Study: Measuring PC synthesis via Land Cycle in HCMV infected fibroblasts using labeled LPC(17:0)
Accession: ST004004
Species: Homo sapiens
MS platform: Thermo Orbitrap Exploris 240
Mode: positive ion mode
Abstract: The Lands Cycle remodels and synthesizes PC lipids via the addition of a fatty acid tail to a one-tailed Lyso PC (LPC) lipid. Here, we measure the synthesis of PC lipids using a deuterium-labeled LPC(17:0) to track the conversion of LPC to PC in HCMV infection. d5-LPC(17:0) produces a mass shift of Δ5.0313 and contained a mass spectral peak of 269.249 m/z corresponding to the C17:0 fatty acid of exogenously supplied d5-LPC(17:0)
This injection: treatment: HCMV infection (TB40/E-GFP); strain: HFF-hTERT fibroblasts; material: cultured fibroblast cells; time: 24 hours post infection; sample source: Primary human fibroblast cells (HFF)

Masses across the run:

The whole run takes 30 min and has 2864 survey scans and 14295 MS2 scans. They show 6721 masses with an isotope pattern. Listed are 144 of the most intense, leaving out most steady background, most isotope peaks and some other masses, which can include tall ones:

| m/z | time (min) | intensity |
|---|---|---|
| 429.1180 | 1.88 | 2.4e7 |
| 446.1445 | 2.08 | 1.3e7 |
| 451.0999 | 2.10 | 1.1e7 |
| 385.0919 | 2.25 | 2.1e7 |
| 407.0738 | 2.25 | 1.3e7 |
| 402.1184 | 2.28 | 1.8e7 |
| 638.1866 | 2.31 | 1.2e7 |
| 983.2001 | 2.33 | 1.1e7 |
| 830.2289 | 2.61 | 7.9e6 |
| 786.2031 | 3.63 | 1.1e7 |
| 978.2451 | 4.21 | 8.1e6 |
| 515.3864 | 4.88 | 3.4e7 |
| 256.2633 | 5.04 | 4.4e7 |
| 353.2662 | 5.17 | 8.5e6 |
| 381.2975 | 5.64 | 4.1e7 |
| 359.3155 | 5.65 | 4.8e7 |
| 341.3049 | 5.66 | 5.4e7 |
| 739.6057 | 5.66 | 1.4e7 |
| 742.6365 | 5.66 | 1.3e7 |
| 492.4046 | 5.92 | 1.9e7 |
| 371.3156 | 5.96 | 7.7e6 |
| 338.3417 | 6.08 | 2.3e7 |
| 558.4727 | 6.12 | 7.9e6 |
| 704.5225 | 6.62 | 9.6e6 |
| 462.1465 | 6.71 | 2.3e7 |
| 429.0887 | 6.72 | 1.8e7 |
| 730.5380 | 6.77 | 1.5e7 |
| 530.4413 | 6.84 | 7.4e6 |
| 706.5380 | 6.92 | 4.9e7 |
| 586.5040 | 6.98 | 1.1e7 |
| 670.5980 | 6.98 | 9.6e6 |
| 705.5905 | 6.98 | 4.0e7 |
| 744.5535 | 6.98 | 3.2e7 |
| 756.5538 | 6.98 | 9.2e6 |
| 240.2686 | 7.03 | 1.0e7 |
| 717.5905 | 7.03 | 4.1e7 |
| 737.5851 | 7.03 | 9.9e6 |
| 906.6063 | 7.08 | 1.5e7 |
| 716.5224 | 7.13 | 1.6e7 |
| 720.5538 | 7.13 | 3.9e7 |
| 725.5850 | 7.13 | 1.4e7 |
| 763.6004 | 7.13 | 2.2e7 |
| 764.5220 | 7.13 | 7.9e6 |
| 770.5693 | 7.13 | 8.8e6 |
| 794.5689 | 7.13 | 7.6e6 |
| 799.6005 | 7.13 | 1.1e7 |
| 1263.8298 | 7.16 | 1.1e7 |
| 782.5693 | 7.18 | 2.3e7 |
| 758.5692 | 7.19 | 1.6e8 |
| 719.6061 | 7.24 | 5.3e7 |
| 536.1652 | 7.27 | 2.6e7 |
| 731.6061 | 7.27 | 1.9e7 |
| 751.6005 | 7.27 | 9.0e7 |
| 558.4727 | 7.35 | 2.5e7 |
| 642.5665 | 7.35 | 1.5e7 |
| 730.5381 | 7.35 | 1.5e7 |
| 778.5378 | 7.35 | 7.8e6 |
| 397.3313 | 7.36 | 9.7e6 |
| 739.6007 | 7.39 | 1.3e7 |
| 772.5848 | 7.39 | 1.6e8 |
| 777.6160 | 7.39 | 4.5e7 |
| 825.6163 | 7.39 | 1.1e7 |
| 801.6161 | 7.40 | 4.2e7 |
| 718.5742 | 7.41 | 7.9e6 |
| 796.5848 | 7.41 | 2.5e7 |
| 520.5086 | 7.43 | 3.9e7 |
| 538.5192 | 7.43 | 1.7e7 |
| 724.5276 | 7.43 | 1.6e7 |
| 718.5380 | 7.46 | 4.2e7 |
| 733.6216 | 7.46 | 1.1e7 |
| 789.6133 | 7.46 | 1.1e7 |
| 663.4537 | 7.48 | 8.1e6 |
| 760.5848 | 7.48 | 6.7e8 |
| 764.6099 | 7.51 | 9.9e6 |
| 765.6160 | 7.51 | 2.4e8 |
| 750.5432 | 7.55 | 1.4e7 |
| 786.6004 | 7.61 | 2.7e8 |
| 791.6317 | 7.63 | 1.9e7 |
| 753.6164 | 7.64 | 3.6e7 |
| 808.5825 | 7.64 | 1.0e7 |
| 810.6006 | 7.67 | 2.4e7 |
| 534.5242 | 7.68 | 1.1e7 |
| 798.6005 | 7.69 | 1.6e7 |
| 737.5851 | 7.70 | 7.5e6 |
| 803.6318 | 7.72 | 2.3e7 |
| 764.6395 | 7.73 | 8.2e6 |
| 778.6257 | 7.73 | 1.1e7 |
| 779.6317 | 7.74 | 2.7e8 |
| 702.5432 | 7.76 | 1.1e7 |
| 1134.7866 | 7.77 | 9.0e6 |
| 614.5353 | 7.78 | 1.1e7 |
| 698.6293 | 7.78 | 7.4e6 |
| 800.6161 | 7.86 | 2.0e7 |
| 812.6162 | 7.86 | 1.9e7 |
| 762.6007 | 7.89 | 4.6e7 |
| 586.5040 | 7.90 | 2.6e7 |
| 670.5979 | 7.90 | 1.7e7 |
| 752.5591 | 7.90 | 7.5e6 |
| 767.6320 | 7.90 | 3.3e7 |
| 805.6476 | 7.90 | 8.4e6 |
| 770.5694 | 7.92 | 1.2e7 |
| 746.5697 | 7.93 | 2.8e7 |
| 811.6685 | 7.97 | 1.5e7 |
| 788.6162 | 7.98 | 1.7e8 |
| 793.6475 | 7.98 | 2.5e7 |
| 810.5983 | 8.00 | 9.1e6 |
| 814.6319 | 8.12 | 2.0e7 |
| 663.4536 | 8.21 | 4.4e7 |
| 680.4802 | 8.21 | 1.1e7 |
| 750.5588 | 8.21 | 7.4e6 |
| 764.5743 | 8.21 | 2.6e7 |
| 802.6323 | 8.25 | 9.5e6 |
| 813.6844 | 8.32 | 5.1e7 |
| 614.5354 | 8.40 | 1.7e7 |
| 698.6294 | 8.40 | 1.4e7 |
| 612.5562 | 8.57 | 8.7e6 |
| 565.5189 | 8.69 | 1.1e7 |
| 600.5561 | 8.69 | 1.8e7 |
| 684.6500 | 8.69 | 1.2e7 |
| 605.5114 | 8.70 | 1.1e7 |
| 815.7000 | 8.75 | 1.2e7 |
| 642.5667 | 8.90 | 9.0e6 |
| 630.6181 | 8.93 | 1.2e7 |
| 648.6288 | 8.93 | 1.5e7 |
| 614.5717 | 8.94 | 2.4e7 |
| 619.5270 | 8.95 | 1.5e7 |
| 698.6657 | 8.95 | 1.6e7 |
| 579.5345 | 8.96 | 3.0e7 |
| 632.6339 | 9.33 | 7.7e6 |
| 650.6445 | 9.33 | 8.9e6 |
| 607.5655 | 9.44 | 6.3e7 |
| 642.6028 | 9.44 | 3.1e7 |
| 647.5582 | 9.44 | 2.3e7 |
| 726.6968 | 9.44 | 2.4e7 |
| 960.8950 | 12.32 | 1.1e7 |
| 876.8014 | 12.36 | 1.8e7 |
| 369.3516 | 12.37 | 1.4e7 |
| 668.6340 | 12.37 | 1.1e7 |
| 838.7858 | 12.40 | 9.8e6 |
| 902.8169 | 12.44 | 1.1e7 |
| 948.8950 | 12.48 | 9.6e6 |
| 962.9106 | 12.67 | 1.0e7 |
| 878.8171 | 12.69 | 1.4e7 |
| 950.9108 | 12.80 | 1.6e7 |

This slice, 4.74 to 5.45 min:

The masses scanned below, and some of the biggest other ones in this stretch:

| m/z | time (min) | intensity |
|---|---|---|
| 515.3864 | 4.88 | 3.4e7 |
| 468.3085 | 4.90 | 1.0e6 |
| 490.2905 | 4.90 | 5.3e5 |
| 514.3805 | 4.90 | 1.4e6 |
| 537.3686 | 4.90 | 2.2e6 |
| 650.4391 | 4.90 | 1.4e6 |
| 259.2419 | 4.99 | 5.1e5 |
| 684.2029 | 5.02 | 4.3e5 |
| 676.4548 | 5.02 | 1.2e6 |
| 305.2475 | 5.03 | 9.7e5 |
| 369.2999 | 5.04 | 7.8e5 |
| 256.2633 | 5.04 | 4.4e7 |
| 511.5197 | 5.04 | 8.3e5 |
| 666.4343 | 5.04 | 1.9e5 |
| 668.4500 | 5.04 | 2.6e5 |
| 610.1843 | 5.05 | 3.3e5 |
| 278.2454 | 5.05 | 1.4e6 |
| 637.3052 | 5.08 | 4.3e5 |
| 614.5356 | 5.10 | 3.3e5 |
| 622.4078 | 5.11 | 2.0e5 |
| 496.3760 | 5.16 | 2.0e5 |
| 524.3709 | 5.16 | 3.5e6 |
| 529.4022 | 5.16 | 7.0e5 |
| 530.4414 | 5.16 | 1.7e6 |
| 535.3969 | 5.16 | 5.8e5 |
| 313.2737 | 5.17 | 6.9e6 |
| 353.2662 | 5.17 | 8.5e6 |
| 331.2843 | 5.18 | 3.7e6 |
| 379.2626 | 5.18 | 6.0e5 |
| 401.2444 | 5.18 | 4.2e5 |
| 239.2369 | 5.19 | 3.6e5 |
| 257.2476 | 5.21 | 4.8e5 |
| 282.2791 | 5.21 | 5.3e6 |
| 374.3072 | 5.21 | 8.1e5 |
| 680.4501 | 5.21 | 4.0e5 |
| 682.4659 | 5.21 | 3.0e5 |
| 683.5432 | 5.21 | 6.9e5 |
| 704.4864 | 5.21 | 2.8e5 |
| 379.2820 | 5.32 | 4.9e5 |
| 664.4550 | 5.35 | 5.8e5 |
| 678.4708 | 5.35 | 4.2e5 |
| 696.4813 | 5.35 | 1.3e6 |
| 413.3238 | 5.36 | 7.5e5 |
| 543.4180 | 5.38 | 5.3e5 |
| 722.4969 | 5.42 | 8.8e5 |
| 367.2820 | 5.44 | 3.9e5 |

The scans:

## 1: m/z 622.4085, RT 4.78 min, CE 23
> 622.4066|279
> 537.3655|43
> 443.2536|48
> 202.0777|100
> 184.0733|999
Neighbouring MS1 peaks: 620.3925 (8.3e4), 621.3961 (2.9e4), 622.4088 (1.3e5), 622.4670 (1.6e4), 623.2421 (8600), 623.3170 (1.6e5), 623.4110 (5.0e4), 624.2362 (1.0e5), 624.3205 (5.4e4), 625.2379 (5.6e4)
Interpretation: C31H61NO9P+; most likely C31H60NO9P as [M+H]+. No structure assigned. Estimated probability 0.79. Likely class: Glycerophospholipids.
Assigned peaks: 622.4066 C31H61NO9P+ (precursor) | 184.0733 C5H15NO4P+

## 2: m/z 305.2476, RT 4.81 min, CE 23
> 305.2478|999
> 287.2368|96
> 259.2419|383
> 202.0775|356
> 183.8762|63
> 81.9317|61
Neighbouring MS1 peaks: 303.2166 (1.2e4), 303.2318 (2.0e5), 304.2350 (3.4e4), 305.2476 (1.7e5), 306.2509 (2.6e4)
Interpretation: C20H33O2+; most likely C20H32O2 as [M+H]+. No structure assigned.

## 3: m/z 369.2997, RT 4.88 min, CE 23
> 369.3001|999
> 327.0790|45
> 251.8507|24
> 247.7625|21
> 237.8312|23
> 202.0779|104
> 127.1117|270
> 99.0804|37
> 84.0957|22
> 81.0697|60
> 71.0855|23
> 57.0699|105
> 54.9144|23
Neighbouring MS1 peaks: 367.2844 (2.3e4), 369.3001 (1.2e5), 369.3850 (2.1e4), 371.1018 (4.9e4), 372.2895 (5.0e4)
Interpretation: Tentative composition C22H41O4+.
Assigned peaks: 369.3001 C22H41O4+ (precursor) | 127.1117 C8H15O+ | 99.0804 C6H11O+ | 81.0697 C6H9+ | 71.0855 C5H11+ | 57.0699 C4H9+

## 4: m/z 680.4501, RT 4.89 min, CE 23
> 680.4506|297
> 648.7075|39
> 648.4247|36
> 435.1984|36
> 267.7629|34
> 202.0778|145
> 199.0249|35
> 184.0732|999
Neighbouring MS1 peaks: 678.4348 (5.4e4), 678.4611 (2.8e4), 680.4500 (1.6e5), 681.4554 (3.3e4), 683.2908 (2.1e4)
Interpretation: Probably PS 28:0, C34H66NO10P, as [M+H]+. Estimated probability 0.72.
Assigned peaks: 680.4506 C34H67NO10P+ (precursor) | 184.0732 C5H15NO4P+

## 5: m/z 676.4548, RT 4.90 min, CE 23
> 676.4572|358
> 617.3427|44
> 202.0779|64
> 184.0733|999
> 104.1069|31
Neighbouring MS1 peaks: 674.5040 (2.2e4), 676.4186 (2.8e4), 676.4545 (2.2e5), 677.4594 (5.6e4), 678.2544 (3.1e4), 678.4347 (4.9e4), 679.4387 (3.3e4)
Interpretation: Tentative composition C35H67NO9P+. Estimated probability 0.72. Likely class: Glycerophospholipids.
Assigned peaks: 676.4572 C35H67NO9P+ (precursor) | 184.0733 C5H15NO4P+

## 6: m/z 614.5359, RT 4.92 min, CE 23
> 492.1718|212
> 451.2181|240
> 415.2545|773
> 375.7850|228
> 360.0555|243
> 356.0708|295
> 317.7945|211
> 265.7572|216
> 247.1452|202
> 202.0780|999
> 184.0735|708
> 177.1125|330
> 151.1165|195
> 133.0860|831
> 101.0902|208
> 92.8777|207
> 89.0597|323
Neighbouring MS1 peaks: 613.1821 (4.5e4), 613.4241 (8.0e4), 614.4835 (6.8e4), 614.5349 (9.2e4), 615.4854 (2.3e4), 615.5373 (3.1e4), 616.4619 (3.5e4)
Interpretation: No formula scored well. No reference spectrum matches.

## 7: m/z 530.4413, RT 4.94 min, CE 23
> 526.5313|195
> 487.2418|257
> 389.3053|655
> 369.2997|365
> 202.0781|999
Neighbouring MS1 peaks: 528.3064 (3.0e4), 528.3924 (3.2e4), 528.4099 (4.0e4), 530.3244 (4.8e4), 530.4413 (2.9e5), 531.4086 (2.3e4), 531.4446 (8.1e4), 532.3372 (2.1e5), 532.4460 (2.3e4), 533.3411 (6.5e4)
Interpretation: Tentative composition C30H60NO6+.

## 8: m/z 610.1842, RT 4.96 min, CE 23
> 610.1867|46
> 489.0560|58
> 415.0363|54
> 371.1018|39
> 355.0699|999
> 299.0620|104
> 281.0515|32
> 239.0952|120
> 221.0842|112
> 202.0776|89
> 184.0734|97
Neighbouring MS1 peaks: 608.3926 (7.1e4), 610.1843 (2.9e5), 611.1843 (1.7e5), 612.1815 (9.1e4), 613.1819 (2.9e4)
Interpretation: Likely siloxane background ion. Estimated probability 0.95.

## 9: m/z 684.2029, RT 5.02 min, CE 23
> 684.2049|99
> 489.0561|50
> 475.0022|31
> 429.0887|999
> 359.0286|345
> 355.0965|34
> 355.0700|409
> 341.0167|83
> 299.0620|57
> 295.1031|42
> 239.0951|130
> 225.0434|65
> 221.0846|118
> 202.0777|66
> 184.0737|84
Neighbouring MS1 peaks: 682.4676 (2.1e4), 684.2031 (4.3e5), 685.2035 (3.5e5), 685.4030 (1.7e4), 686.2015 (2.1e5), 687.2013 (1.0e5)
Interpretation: Likely siloxane background ion. Estimated probability 0.95.

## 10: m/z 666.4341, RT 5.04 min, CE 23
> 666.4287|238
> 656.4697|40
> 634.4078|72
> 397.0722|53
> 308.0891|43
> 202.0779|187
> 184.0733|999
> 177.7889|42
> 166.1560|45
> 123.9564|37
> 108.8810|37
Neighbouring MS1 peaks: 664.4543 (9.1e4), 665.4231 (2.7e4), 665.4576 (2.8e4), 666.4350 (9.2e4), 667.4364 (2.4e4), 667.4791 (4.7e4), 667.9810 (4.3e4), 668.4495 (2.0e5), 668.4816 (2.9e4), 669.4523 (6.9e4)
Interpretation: C33H65NO10P+; most likely C33H64NO10P as [M+H]+. No structure assigned. Estimated probability 0.74. Likely class: Glycerophospholipids.
Assigned peaks: 666.4287 C33H65NO10P+ (precursor) | 634.4078 C32H61NO9P+ (loss of CH4O) | 308.0891 C11H19NO7P+ | 184.0733 C5H15NO4P+

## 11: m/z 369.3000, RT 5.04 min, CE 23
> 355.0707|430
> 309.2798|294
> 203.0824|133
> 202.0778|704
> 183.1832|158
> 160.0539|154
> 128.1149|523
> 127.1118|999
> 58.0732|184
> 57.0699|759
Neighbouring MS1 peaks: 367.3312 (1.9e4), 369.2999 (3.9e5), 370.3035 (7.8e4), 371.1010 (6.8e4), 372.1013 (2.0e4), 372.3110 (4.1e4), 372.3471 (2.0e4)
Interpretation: Tentative composition C22H41O4+.

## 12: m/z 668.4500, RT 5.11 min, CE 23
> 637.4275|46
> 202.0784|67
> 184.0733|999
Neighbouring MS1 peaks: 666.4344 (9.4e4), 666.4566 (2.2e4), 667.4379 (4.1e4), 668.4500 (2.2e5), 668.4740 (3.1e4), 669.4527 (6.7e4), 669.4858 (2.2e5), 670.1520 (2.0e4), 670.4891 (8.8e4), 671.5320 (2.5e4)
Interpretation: Composition C33H67NO10P+; not identified further. Another ion of the same compound would help confirm this. Estimated probability 0.96.
Assigned peaks: 184.0733 C5H15NO4P+

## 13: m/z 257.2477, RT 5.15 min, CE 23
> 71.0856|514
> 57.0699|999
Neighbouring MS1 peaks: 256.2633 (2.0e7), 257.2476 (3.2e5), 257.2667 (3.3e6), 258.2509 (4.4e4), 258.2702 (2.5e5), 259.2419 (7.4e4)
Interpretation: Composition C16H33O2+; not identified further. Estimated probability 1.00.
Assigned peaks: 71.0856 C5H11+ (loss of C11H22O2) | 57.0699 C4H9+
Candidates for C16H32O2 [M+H]+, with the chance of each: Butyl laurate, CCCCCCCCCCCC(=O)OCCCC (16%) | Methyl pentadecanoate, CCCCCCCCCCCCCCC(=O)OC (12%) | Palmitic acid, CCCCCCCCCCCCCCCC(=O)O (7%) | Tetradecyl acetate, CCCCCCCCCCCCCCOC(C)=O (5%) | other (60%)

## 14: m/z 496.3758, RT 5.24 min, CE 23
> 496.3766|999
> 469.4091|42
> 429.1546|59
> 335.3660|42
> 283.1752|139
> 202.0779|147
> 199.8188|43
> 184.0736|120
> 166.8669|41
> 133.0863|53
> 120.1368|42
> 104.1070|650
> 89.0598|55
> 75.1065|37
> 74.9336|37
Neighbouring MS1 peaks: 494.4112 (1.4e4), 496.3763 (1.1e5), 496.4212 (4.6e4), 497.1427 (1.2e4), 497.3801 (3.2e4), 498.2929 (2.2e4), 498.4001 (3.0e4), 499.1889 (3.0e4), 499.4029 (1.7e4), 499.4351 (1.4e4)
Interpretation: C25H55NO6P+; most likely C25H54NO6P as [M+H]+. No structure assigned. Estimated probability 0.93. Likely class: Glycerophospholipids.
Assigned peaks: 496.3766 C25H55NO6P+ (precursor) | 184.0736 C5H15NO4P+ | 104.1070 C5H14NO+
Candidates for C25H54NO6P [M+H]+, with the chance of each: 1-O-Hexadecyl-2-O-methyl-rac-glycero-3-phosphocholine, CCCCCCCCCCCCCCCCOCC(COP(=O)([O-])OCC[N+](C)(C)C)OC (10%) | 1-O-hexadecyl-2-C-methyl-3-phosphatidylcholine, CCCCCCCCCCCCCCCCOCC(C)(O)COP(=O)([O-])OCC[N+](C)(C)C (6%) | other (84%)

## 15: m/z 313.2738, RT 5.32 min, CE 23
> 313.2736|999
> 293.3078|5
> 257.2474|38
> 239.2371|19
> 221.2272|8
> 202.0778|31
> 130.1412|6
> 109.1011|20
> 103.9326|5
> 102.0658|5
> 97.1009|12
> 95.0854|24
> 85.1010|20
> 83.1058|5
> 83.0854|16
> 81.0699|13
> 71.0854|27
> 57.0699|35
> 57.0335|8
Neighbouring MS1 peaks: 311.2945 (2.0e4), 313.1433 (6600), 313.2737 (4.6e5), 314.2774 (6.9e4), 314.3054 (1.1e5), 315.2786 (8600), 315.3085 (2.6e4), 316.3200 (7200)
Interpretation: Composition C19H37O3+; not identified further. Estimated probability 1.00. Likely class: Glycerolipids. Possibly formed in the source.
Assigned peaks: 313.2736 C19H37O3+ (precursor) | 257.2474 C16H33O2+ (loss of C3H4O) | 239.2371 C16H31O+ (loss of C3H6O2) | 221.2272 C16H29+ (loss of C3H8O3) | 109.1011 C8H13+ | 97.1009 C7H13+ | 95.0854 C7H11+ | 85.1010 C6H13+ | 83.0854 C6H11+ | 81.0699 C6H9+ | 71.0854 C5H11+ | 57.0699 C4H9+ | 57.0335 C3H5O+

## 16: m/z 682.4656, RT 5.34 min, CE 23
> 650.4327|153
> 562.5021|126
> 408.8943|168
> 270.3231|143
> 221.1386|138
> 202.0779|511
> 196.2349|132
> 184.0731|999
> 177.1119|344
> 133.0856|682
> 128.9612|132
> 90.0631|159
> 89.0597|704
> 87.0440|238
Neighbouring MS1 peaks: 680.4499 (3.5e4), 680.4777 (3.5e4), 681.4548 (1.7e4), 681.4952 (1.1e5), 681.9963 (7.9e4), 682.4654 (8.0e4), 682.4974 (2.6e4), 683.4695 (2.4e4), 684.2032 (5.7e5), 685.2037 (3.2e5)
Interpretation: Tentative composition C34H69NO10P+. A better scan would help confirm this. Estimated probability 0.70. The spectrum may be mixed.
Assigned peaks: 184.0731 C5H15NO4P+ | 128.9612 C3NO3P+• | 87.0440 C4H7O2+
Candidates for C34H68NO10P [M+H]+, with the chance of each: COCCCCCCCCCCCC(=O)OCC(COP(=O)([O-])OCC[N+](C)(C)C)OC(=O)CCCCCCCCCCCOC (30%) | other (70%)

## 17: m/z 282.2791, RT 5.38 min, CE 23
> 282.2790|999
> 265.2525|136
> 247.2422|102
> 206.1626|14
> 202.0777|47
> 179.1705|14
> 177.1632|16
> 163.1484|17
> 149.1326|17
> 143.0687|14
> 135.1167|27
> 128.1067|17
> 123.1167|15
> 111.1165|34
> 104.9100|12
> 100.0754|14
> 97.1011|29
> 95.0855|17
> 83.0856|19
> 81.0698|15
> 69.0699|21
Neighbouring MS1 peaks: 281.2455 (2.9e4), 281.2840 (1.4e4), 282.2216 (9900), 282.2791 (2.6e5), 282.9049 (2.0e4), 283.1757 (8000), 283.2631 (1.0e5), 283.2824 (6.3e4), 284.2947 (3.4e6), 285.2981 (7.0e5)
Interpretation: Tentatively the lipid FA 18:1 amide (C18H35NO, [M+H]+). Estimated probability 0.53.
Assigned peaks: 282.2790 C18H36NO+ (precursor) | 265.2525 C18H33O+ (loss of NH3) | 247.2422 C18H31+ (loss of H2O + NH3) | 149.1326 C11H17+ | 135.1167 C10H15+ | 128.1067 C7H14NO+ (loss of C11H22) | 123.1167 C9H15+ (loss of C9H21NO) | 111.1165 C8H15+ (loss of C10H21NO) | 100.0754 C5H10NO+ (loss of C13H26) | 97.1011 C7H13+ (loss of C11H23NO) | 95.0855 C7H11+ (loss of C11H25NO) | 83.0856 C6H11+ (loss of C12H25NO) | 81.0698 C6H9+ | 69.0699 C5H9+

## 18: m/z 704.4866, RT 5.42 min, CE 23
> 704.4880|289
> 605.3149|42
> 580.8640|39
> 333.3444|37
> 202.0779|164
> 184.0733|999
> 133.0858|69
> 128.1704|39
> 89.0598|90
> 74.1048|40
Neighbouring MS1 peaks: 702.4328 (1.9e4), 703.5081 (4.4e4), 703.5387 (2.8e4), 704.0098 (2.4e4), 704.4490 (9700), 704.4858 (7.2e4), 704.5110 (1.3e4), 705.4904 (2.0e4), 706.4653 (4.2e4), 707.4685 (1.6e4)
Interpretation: Tentatively the lipid PS 31:0 (C37H72NO10P, [M+H-H2O]+). Estimated probability 0.59.
Assigned peaks: 704.4880 C37H71NO9P+ (precursor) | 184.0733 C5H15NO4P+

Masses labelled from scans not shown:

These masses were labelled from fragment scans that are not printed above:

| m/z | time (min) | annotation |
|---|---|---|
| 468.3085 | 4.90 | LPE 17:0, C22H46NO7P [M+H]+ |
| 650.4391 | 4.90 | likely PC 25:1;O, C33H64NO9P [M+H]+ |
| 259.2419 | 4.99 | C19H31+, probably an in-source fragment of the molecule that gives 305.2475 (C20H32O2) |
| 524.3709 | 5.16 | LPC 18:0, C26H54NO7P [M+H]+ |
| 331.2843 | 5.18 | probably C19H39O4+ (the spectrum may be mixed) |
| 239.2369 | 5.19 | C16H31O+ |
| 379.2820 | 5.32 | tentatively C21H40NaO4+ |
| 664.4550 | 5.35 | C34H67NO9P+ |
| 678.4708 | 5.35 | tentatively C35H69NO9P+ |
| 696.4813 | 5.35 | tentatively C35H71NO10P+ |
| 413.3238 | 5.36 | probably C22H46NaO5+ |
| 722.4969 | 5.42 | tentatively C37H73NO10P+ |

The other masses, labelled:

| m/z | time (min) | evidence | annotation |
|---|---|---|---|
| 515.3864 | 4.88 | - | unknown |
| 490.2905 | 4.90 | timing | probably [M+Na]+ of the molecule that gives 468.3085 (LPE 17:0) |
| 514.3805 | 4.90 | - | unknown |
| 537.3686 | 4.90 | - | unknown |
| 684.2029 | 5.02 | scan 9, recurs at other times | probably a siloxane background ion (perhaps background, or a peak's tail) |
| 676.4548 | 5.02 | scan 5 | tentatively C35H67NO9P+ |
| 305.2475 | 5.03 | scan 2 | probably C20H32O2 [M+H]+ |
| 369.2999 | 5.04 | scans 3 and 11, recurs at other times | tentatively C22H41O4+ (perhaps background, or a peak's tail) |
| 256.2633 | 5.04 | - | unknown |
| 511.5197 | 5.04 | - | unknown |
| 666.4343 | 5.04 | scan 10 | probably C33H64NO10P [M+H]+ |
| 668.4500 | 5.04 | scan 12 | probably C33H67NO10P+ |
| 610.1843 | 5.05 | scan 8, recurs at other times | probably a siloxane background ion (perhaps background, or a peak's tail) |
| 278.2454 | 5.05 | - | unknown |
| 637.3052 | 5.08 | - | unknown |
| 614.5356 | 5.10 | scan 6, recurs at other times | unknown (perhaps background, or a peak's tail) |
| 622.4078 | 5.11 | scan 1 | probably C31H60NO9P [M+H]+ |
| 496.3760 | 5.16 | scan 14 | probably C25H54NO6P [M+H]+ |
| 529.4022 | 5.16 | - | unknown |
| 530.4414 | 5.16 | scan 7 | tentatively C30H60NO6+ |
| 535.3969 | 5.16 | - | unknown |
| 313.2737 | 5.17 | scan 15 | C19H37O3+ |
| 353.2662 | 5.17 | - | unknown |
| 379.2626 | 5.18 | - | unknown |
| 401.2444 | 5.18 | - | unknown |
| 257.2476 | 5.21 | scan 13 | C16H33O2+ |
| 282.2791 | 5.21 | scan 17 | tentatively FA 18:1 amide, C18H35NO [M+H]+, usually a lab contaminant |
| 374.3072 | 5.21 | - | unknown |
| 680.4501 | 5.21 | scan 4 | likely PS 28:0, C34H66NO10P [M+H]+ |
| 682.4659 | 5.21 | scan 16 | tentatively C34H69NO10P+ (the spectrum may be mixed) |
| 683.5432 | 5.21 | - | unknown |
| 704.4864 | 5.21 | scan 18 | tentatively PS 31:0, C37H72NO10P [M+H-H2O]+ |
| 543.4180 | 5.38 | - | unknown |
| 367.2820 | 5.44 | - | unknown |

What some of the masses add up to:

- At 4.90 min, 2 masses probably come from one molecule, LPE 17:0 (C22H46NO7P): 468.3085 [M+H]+ and 490.2905 [M+Na]+.
- At 5.03 min, 2 masses probably come from one molecule, C20H32O2: 305.2475 [M+H]+ and 259.2419 fragment.